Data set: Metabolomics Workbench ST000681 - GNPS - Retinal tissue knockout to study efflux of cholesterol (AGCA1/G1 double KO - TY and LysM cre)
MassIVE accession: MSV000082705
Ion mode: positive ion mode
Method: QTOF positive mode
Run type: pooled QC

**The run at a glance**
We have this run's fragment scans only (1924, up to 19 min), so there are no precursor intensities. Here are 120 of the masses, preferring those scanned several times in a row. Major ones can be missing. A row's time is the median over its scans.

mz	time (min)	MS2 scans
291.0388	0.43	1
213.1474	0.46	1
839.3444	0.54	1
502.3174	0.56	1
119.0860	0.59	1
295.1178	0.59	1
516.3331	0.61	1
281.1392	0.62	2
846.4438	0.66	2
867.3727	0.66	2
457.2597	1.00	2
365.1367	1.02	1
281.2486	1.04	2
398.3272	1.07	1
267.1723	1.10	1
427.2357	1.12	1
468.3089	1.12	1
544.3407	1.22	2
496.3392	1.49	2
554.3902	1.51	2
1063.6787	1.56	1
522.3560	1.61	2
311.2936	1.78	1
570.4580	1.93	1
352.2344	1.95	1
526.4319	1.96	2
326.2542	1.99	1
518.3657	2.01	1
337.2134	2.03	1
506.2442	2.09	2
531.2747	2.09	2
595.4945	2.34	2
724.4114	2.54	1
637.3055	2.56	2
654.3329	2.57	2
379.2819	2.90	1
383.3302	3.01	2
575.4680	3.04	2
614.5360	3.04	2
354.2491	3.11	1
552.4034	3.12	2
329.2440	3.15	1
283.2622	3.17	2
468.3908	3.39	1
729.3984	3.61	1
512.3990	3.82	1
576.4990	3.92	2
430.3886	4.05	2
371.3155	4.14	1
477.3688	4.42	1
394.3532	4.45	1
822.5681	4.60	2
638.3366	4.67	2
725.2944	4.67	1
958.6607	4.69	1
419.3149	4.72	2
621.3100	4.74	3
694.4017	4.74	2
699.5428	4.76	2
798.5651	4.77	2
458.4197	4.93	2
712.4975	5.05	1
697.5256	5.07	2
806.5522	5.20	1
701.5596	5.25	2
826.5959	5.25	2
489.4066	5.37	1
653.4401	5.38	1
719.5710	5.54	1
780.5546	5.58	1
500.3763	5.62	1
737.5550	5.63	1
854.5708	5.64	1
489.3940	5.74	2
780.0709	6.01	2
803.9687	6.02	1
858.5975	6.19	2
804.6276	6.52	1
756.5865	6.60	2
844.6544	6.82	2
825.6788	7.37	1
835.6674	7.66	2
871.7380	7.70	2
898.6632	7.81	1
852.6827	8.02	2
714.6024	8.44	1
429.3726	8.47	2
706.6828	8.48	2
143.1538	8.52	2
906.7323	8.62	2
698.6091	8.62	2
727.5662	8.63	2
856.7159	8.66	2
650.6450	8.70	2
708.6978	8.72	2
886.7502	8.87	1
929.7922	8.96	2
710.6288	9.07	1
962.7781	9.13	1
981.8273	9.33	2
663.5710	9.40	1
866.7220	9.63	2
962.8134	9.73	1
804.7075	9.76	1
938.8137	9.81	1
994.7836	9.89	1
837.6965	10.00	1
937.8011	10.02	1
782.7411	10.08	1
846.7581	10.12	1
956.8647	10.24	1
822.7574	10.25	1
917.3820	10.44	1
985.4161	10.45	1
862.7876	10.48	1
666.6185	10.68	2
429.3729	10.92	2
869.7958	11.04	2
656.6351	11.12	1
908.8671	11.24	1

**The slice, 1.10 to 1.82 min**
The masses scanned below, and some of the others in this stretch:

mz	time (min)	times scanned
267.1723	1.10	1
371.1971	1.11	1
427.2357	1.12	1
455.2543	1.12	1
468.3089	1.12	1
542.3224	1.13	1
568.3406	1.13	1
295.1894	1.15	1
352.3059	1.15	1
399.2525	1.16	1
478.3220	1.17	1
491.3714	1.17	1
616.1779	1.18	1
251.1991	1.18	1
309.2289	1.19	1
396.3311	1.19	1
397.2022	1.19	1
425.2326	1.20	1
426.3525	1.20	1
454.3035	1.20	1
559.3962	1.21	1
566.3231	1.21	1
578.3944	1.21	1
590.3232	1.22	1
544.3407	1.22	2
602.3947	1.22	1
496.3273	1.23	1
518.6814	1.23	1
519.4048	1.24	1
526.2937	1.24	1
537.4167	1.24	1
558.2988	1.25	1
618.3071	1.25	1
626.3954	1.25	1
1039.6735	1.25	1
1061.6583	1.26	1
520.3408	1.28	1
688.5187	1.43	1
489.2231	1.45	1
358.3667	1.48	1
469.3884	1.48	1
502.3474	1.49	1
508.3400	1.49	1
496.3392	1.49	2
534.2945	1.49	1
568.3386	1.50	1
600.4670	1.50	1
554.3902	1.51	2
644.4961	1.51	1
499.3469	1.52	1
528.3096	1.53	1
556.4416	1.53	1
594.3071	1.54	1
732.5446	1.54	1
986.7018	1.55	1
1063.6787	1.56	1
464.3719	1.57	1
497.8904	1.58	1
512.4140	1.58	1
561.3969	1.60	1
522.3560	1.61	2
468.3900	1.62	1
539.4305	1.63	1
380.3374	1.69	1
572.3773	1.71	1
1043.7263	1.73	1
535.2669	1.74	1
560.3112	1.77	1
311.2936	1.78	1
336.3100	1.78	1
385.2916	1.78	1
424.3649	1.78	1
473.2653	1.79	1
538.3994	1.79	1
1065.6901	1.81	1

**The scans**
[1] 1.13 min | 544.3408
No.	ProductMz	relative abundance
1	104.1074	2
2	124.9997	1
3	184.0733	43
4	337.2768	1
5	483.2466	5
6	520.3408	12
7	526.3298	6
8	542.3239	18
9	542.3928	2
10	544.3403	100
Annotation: Level 3: LPC 20:4 | C28H50NO7P | [M+H]+. The chain is known only by its carbons and double bonds.
Peaks: 544.3403 = C28H51NO7P+ (precursor); 526.3298 = C28H49NO6P+ (loss of H2O); 184.0733 = C5H15NO4P+; 104.1074 = C5H14NO+

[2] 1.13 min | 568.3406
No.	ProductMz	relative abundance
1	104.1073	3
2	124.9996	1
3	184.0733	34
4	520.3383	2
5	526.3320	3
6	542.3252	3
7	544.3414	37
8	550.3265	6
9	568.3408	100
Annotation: [M+H]+ of LPC 22:6, C30H50NO7P (rule-based lipid annotation).
Peaks: 568.3408 = C30H51NO7P+ (precursor); 550.3265 = C30H49NO6P+ (loss of H2O); 542.3252 = C28H49NO7P+ (loss of C2H2); 526.3320 = C28H49NO6P+ (loss of C2H2O); 184.0733 = C5H15NO4P+; 104.1073 = C5H14NO+

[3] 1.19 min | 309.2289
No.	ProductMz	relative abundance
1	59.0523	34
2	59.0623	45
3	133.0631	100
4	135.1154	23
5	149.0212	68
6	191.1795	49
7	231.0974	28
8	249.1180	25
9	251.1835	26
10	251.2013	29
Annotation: Formula: undetermined. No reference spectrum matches.

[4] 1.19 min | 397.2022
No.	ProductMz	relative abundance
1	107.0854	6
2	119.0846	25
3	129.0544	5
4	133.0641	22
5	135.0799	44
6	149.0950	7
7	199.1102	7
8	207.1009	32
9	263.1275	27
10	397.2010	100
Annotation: Tentative composition C24H29O5+. (p = 0.58).
Peaks: 397.2010 = C24H29O5+ (precursor); 263.1275 = C15H19O4+; 207.1009 = C12H15O3+; 199.1102 = C14H15O+; 149.0950 = C10H13O+; 135.0799 = C9H11O+; 133.0641 = C9H9O+; 129.0544 = C6H9O3+; 119.0846 = C9H11+; 107.0854 = C8H11+
Possible structures for C24H30O6 [M+H-H2O]+ (probability): 0.10 Dimethyldibenzylidene sorbitol, Cc1ccc(C2OC3COC(c4ccc(C)c(C)c4)OC3C(C(O)CO)O2)cc1C; 0.03 Cc1cc(C)cc(C2OC3COC(c4cc(C)cc(C)c4)OC3C(C(O)CO)O2)c1; 0.87 something else

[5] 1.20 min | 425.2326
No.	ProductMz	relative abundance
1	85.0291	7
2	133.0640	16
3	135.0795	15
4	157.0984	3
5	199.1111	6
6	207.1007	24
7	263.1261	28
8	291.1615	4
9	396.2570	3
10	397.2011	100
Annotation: Neutral losses: C2H4 to 397.2011. Fragments with one fitting formula: 85.0291 C4H5O2+. Formula: undetermined. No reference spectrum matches.

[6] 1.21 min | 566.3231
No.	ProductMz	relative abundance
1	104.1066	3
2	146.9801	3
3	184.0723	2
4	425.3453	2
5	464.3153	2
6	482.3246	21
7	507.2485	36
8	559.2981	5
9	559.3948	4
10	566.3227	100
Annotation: Comes out with scan 1, and together they fit one molecule, C28H50NO7P, as [M+H]+ there and [M+Na]+ here. A weak lead: LPC 20:4, C28H50NO7P, [M+Na]+. (p = 0.67).
Peaks: 566.3227 = C28H50NNaO7P+ (precursor); 507.2485 = C25H41NaO7P+ (loss of C3H9N); 104.1066 = C5H14NO+

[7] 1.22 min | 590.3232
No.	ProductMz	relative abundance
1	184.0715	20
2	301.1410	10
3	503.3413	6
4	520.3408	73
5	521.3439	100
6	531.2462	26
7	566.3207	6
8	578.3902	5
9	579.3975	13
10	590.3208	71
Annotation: Elutes with scan 2, and together they fit one molecule, C30H50NO7P, as [M+H]+ there and [M+Na]+ here. That would make the ion C30H50NNaO7P+.

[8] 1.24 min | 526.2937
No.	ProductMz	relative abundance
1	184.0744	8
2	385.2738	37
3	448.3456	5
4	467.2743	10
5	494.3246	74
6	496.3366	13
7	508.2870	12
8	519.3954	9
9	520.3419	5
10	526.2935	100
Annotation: Tentative composition C27H45NO7P+.

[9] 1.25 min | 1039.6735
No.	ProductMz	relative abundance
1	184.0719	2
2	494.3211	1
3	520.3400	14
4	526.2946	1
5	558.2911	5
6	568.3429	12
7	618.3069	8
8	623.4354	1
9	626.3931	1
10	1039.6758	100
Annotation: Tentative composition C52H101N2O14P2+. This ion alone may not settle the call.

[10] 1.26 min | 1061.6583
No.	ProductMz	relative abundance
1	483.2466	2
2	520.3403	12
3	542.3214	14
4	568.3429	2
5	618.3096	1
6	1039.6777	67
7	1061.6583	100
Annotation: Ion formula C52H100N2NaO14P2+; adduct and structure open. This ion alone may not settle the call.

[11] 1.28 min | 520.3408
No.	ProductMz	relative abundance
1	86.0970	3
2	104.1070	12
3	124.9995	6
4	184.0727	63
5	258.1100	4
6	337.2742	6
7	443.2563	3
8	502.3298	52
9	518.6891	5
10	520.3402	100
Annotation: Lipid: LPC 18:2 (C26H50NO7P, [M+H]+). Double-bond position and branching are not determined.
Peaks: 520.3402 = C26H51NO7P+ (precursor); 502.3298 = C26H49NO6P+ (loss of H2O); 443.2563 = C23H40O6P+; 337.2742 = C21H37O3+; 258.1100 = C8H21NO6P+; 184.0727 = C5H15NO4P+; 124.9995 = C2H6O4P+; 104.1070 = C5H14NO+; 86.0970 = C5H12N+

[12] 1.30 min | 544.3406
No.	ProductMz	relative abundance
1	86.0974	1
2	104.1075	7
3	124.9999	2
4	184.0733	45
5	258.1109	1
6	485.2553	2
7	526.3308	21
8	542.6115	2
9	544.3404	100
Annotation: Fragments are those of a lysophosphatidylcholine. Mass fits LPC 20:4, C28H50NO7P, as [M+H]+. The chain is known only by its carbons and double bonds.
Peaks: 544.3404 = C28H51NO7P+ (precursor); 526.3308 = C28H49NO6P+ (loss of H2O); 184.0733 = C5H15NO4P+; 124.9999 = C2H6O4P+; 104.1075 = C5H14NO+

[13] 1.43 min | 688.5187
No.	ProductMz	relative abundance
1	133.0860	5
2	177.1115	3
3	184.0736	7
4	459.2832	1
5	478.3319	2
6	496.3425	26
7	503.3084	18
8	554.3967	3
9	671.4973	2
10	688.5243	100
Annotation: Tentative composition C34H74NO12+. (p = 0.64).
Peaks: 688.5243 = C34H74NO12+ (precursor); 671.4973 = C34H71O12+ (loss of NH3); 503.3084 = C22H47O12+; 177.1115 = C8H17O4+; 133.0860 = C6H13O3+
Possible structures for C34H70O12 [M+NH4]+ (probability): 0.31 CCCCCCCCCCCCOCCOCCOCCOCCOCCOCCOCCOCCOCCOCCOCCO; 0.03 CCCCCCCCCCC(C)OCCOCCOCCOCCOCCOCCOCCOCCOCCOCCOCCO (in silico); 0.66 something else

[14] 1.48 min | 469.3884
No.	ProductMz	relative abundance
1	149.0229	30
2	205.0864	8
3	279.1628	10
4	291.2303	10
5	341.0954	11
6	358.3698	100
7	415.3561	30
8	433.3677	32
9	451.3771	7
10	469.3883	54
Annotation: Neutral losses: 2 H2O to 433.3677, 3 H2O to 415.3561. Formula: undetermined. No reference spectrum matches.

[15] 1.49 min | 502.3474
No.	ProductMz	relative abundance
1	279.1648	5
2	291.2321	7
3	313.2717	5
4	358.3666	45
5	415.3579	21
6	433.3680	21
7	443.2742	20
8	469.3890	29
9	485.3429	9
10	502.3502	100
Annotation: Neutral losses: C3H9N to 443.2742. Formula: undetermined. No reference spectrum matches.

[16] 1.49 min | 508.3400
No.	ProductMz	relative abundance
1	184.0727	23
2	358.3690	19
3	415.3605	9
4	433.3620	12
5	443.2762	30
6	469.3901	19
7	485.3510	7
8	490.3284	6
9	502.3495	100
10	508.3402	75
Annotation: Tentative composition C25H51NO7P+.

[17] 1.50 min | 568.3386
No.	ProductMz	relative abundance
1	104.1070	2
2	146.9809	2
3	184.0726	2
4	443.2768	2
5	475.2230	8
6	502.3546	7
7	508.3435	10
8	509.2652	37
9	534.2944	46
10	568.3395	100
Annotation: A weak lead: LPC 20:3, C28H52NO7P, [M+Na]+. (p = 0.67).
Peaks: 568.3395 = C28H52NNaO7P+ (precursor); 509.2652 = C25H43NaO7P+ (loss of C3H9N); 146.9809 = C2H5NaO4P+; 104.1070 = C5H14NO+

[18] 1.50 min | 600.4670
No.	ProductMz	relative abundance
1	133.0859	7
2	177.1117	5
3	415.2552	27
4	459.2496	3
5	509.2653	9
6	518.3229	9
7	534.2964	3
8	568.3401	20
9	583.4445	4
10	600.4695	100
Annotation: [M+NH4]+ of C30H62O10; a weak lead is Polidocanol, CCCCCCCCCCCCOCCOCCOCCOCCOCCOCCOCCOCCOCCO or something close to it.

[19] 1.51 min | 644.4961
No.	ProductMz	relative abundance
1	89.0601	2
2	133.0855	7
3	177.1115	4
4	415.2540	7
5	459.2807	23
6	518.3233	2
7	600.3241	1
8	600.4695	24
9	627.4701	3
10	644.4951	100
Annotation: Ion C32H70NO11+, likely [M+NH4]+ of C32H66O11; structure open. (p = 0.80).
Peaks: 644.4951 = C32H70NO11+ (precursor); 627.4701 = C32H67O11+ (loss of NH3); 459.2807 = C20H43O11+; 415.2540 = C18H39O10+; 177.1115 = C8H17O4+; 133.0855 = C6H13O3+; 89.0601 = C4H9O2+
Possible structures for C32H66O11 [M+NH4]+ (probability): 0.49 CCCCCCCCCCCCOCCOCCOCCOCCOCCOCCOCCOCCOCCOCCO; 0.51 something else

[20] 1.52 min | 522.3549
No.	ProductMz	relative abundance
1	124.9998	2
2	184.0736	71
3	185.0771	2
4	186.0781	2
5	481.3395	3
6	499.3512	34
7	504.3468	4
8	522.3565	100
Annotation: Ion formula C26H53NO7P+; adduct and structure open. (p = 0.99).
Peaks: 522.3565 = C26H53NO7P+ (precursor); 504.3468 = C26H51NO6P+ (loss of H2O); 184.0736 = C5H15NO4P+

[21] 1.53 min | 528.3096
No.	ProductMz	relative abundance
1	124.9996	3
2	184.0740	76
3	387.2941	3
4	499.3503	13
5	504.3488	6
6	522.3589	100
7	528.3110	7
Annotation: Tentative composition C27H47NO7P+. The call may need more than this one scan. Some main peaks are unassigned, so the spectrum may be mixed.

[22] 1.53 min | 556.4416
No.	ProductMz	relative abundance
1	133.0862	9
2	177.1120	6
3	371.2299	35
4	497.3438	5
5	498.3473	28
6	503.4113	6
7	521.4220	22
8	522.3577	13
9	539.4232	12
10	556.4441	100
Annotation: Ion formula C28H62NO9+; adduct and structure open. A better scan would help confirm this.

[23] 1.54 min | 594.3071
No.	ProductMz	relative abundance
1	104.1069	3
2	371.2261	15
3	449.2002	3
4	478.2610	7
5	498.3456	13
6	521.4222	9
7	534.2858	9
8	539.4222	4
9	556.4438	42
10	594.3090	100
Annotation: Neutral losses: C2H4O2 to 534.2858. Fragments with one fitting formula: 104.1069 C5H14NO+. Formula: undetermined. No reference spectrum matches.

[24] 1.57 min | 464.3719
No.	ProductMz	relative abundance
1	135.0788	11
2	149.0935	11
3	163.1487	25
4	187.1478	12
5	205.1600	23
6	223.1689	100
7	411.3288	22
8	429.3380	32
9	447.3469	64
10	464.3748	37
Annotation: Ion C28H50NO4+, likely [M+NH4]+ of C28H46O4; structure open. (p = 0.76).
Peaks: 464.3748 = C28H50NO4+ (precursor); 447.3469 = C28H47O4+ (loss of NH3); 429.3380 = C28H45O3+ (loss of H2O + NH3); 223.1689 = C14H23O2+; 187.1478 = C14H19+; 163.1487 = C12H19+

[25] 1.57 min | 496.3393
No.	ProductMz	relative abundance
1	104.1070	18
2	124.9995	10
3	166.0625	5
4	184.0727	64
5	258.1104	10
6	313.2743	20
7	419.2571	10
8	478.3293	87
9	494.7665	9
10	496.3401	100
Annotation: Fragments are those of a lysophosphatidylcholine. Mass fits LPC 16:0, C24H50NO7P, as [M+H]+. Branching and the place of the chain on the backbone are not determined.
Peaks: 496.3401 = C24H51NO7P+ (precursor); 478.3293 = C24H49NO6P+ (loss of H2O); 419.2571 = C21H40O6P+; 313.2743 = C19H37O3+; 184.0727 = C5H15NO4P+; 166.0625 = C5H13NO3P+; 124.9995 = C2H6O4P+; 104.1070 = C5H14NO+

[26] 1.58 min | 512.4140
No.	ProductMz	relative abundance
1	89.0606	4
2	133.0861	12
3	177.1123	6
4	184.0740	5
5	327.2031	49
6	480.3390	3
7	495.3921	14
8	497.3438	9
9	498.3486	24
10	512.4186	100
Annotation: Ion C26H58NO8+, likely [M+NH4]+ of C26H54O8; structure open. (p = 0.93).
Peaks: 512.4186 = C26H58NO8+ (precursor); 327.2031 = C14H31O8+; 177.1123 = C8H17O4+; 133.0861 = C6H13O3+; 89.0606 = C4H9O2+
Possible structures for C26H54O8 [M+NH4]+ (probability): 0.18 Dodecylheptaglycol, CCCCCCCCCCCCOCCOCCOCCOCCOCCOCCOCCO; 0.07 CCCCCCCCCCC(C)OCCOCCOCCOCCOCCOCCOCCO (in silico); 0.06 CCCCCCCC(CCCC)OCCOCCOCCOCCOCCOCCOCCO; 0.69 something else

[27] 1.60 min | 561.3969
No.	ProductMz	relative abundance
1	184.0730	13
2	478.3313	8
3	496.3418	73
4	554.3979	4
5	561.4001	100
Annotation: Tentative composition C28H58NaO9+. This ion alone may not settle the call.

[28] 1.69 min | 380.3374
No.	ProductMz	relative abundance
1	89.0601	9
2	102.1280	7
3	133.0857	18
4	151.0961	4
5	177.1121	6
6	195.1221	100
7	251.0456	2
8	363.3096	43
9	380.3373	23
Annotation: Likely 3,6,9,12-Tetraoxatetracosan-1-ol, CCCCCCCCCCCCOCCOCCOCCOCCO or a close isomer (C20H42O5, [M+NH4]+). (p = 0.79). Class: Organooxygen compounds.
Peaks: 380.3373 = C20H46NO5+ (precursor); 363.3096 = C20H43O5+ (loss of NH3); 195.1221 = C8H19O5+; 151.0961 = C6H15O4+

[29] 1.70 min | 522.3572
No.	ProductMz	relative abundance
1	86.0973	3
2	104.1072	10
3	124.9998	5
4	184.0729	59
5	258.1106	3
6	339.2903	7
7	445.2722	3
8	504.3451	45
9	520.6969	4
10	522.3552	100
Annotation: lysophosphatidylcholine; LPC 18:1; C26H52NO7P; [M+H]+. The chain is known only by its carbons and double bonds.
Peaks: 522.3552 = C26H53NO7P+ (precursor); 504.3451 = C26H51NO6P+ (loss of H2O); 445.2722 = C23H42O6P+; 339.2903 = C21H39O3+; 184.0729 = C5H15NO4P+; 124.9998 = C2H6O4P+; 104.1072 = C5H14NO+; 86.0973 = C5H12N+

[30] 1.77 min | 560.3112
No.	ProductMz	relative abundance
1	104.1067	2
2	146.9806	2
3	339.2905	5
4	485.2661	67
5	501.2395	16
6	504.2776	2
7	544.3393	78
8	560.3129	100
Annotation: Ion formula C26H52KNO7P+; adduct and structure open. This ion alone may not settle the call. (p = 0.92).
Peaks: 560.3129 = C26H52KNO7P+ (precursor); 501.2395 = C23H43KO7P+ (loss of C3H9N); 339.2905 = C21H39O3+

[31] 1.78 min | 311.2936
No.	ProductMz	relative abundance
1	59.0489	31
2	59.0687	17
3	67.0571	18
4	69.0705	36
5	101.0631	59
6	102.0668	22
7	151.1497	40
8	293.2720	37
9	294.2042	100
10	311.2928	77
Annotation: Fragments with one fitting formula: 69.0705 C5H9+, 59.0489 C3H7O+. Formula: undetermined. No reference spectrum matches.

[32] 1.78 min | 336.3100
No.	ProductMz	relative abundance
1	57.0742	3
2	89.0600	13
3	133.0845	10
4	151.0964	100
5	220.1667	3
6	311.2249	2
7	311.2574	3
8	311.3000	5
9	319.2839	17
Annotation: Likely Triethylene Glycol Monododecyl Ether, CCCCCCCCCCCCOCCOCCOCCO or a close isomer (C18H38O4, [M+NH4]+). (p = 0.78). Class: Organooxygen compounds.
Peaks: 319.2839 = C18H39O4+ (loss of NH3); 151.0964 = C6H15O4+

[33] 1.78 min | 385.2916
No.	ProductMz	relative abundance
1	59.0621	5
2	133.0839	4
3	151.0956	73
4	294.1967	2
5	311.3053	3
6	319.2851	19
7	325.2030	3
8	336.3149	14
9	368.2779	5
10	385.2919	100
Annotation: [M+Na]+ of C20H42O5; a weak lead is 3,6,9,12-Tetraoxatetracosan-1-ol, CCCCCCCCCCCCOCCOCCOCCOCCO or something close to it. This ion alone may not settle the call. (p = 0.57).
Peaks: 385.2919 = C20H42NaO5+ (precursor); 319.2851 = C18H39O4+ (loss of C2H3NaO); 151.0956 = C6H15O4+

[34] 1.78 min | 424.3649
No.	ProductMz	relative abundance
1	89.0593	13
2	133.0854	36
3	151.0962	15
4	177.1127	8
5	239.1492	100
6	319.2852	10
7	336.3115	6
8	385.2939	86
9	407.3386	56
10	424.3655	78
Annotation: Likely Laureth-5, CCCCCCCCCCCCOCCOCCOCCOCCOCCO or a close isomer (C22H46O6, [M+NH4]+). (p = 0.74).
Peaks: 424.3655 = C22H50NO6+ (precursor); 407.3386 = C22H47O6+ (loss of NH3); 319.2852 = C18H39O4+; 239.1492 = C10H23O6+; 151.0962 = C6H15O4+

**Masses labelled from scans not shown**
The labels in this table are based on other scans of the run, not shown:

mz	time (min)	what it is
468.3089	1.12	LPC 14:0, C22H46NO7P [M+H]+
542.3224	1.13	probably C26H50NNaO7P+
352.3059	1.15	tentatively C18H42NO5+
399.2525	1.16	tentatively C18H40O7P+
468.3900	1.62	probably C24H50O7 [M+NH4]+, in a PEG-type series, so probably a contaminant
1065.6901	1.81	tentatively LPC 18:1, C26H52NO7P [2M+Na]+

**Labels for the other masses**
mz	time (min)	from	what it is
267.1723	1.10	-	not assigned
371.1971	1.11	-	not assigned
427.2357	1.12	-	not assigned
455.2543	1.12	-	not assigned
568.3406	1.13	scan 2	LPC 22:6, C30H50NO7P [M+H]+
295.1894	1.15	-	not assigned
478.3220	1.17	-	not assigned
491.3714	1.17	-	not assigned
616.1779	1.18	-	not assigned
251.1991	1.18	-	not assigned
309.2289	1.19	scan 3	not assigned
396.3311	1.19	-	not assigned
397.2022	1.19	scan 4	tentatively C24H29O5+
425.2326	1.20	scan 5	not assigned
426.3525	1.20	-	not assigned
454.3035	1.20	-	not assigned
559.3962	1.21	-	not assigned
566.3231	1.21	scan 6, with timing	probably [M+Na]+ of the molecule that gives 544.3407 (LPC 20:4)
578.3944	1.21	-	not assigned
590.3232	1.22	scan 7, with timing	probably [M+Na]+ of the molecule that gives 568.3406 (LPC 22:6)
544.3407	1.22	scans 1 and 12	LPC 20:4, C28H50NO7P [M+H]+
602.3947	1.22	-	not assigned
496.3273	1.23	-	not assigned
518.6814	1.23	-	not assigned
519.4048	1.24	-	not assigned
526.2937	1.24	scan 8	tentatively C27H45NO7P+
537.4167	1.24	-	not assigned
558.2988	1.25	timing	probably [M+K]+ of the molecule that gives 520.3408 (LPC 18:2)
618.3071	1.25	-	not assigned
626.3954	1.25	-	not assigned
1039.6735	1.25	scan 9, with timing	probably [2M+H]+ of the molecule that gives 520.3408 (LPC 18:2)
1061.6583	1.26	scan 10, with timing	probably [2M+Na]+ of the molecule that gives 520.3408 (LPC 18:2)
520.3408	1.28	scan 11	LPC 18:2, C26H50NO7P [M+H]+
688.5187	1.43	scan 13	tentatively C34H74NO12+, in a PEG-type series, so probably a contaminant
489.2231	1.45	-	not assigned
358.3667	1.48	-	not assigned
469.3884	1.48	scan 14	not assigned
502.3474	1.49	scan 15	not assigned
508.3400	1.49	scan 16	tentatively C25H51NO7P+
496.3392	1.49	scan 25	LPC 16:0, C24H50NO7P [M+H]+
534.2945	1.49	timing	probably [M+K]+ of the molecule that gives 496.3392 (LPC 16:0)
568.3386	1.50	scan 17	tentatively LPC 20:3, C28H52NO7P [M+Na]+
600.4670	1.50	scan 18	tentatively Polidocanol or an isomer, C30H62O10 [M+NH4]+, usually a lab contaminant
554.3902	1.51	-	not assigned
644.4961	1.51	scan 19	probably C32H66O11 [M+NH4]+, in a PEG-type series, so probably a contaminant
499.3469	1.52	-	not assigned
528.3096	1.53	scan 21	tentatively C27H47NO7P+ (the spectrum may be mixed)
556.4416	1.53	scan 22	probably C28H62NO9+, in a PEG-type series, so probably a contaminant
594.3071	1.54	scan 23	not assigned
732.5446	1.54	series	probably a PEG-type polymer or detergent, in a series with steps of C2H4O
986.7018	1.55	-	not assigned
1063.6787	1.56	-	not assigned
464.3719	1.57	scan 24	probably C28H46O4 [M+NH4]+
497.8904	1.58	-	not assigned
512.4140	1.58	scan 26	probably C26H54O8 [M+NH4]+, in a PEG-type series, so probably a contaminant
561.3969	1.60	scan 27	tentatively C28H58NaO9+
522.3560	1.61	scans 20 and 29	LPC 18:1, C26H52NO7P [M+H]+
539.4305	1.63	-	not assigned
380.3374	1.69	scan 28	likely 3,6,9,12-Tetraoxatetracosan-1-ol or an isomer, C20H42O5 [M+NH4]+, usually a lab contaminant
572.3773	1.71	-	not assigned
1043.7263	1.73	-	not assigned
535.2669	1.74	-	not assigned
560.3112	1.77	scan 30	probably C26H52KNO7P+
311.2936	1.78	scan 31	not assigned
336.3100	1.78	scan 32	likely Triethylene Glycol Monododecyl Ether or an isomer, C18H38O4 [M+NH4]+, usually a lab contaminant
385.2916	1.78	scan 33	tentatively 3,6,9,12-Tetraoxatetracosan-1-ol or an isomer, C20H42O5 [M+Na]+, usually a lab contaminant
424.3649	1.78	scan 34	likely Laureth-5 or an isomer, C22H46O6 [M+NH4]+, usually a lab contaminant
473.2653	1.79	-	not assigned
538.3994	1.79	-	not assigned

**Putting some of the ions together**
- At 1.13 min, 2 masses probably come from one molecule, LPC 22:6 (C30H50NO7P): 568.3406 [M+H]+ and 590.3232 [M+Na]+.
- At 1.22 min, 2 masses probably come from one molecule, LPC 20:4 (C28H50NO7P): 544.3407 [M+H]+ and 566.3231 [M+Na]+.
- At 1.28 min, 4 masses probably come from one molecule, LPC 18:2 (C26H50NO7P): 520.3408 [M+H]+, 558.2988 [M+K]+, 1039.6735 [2M+H]+ and 1061.6583 [2M+Na]+.
- At 1.49 min, 2 masses probably come from one molecule, LPC 16:0 (C24H50NO7P): 496.3392 [M+H]+ and 534.2945 [M+K]+.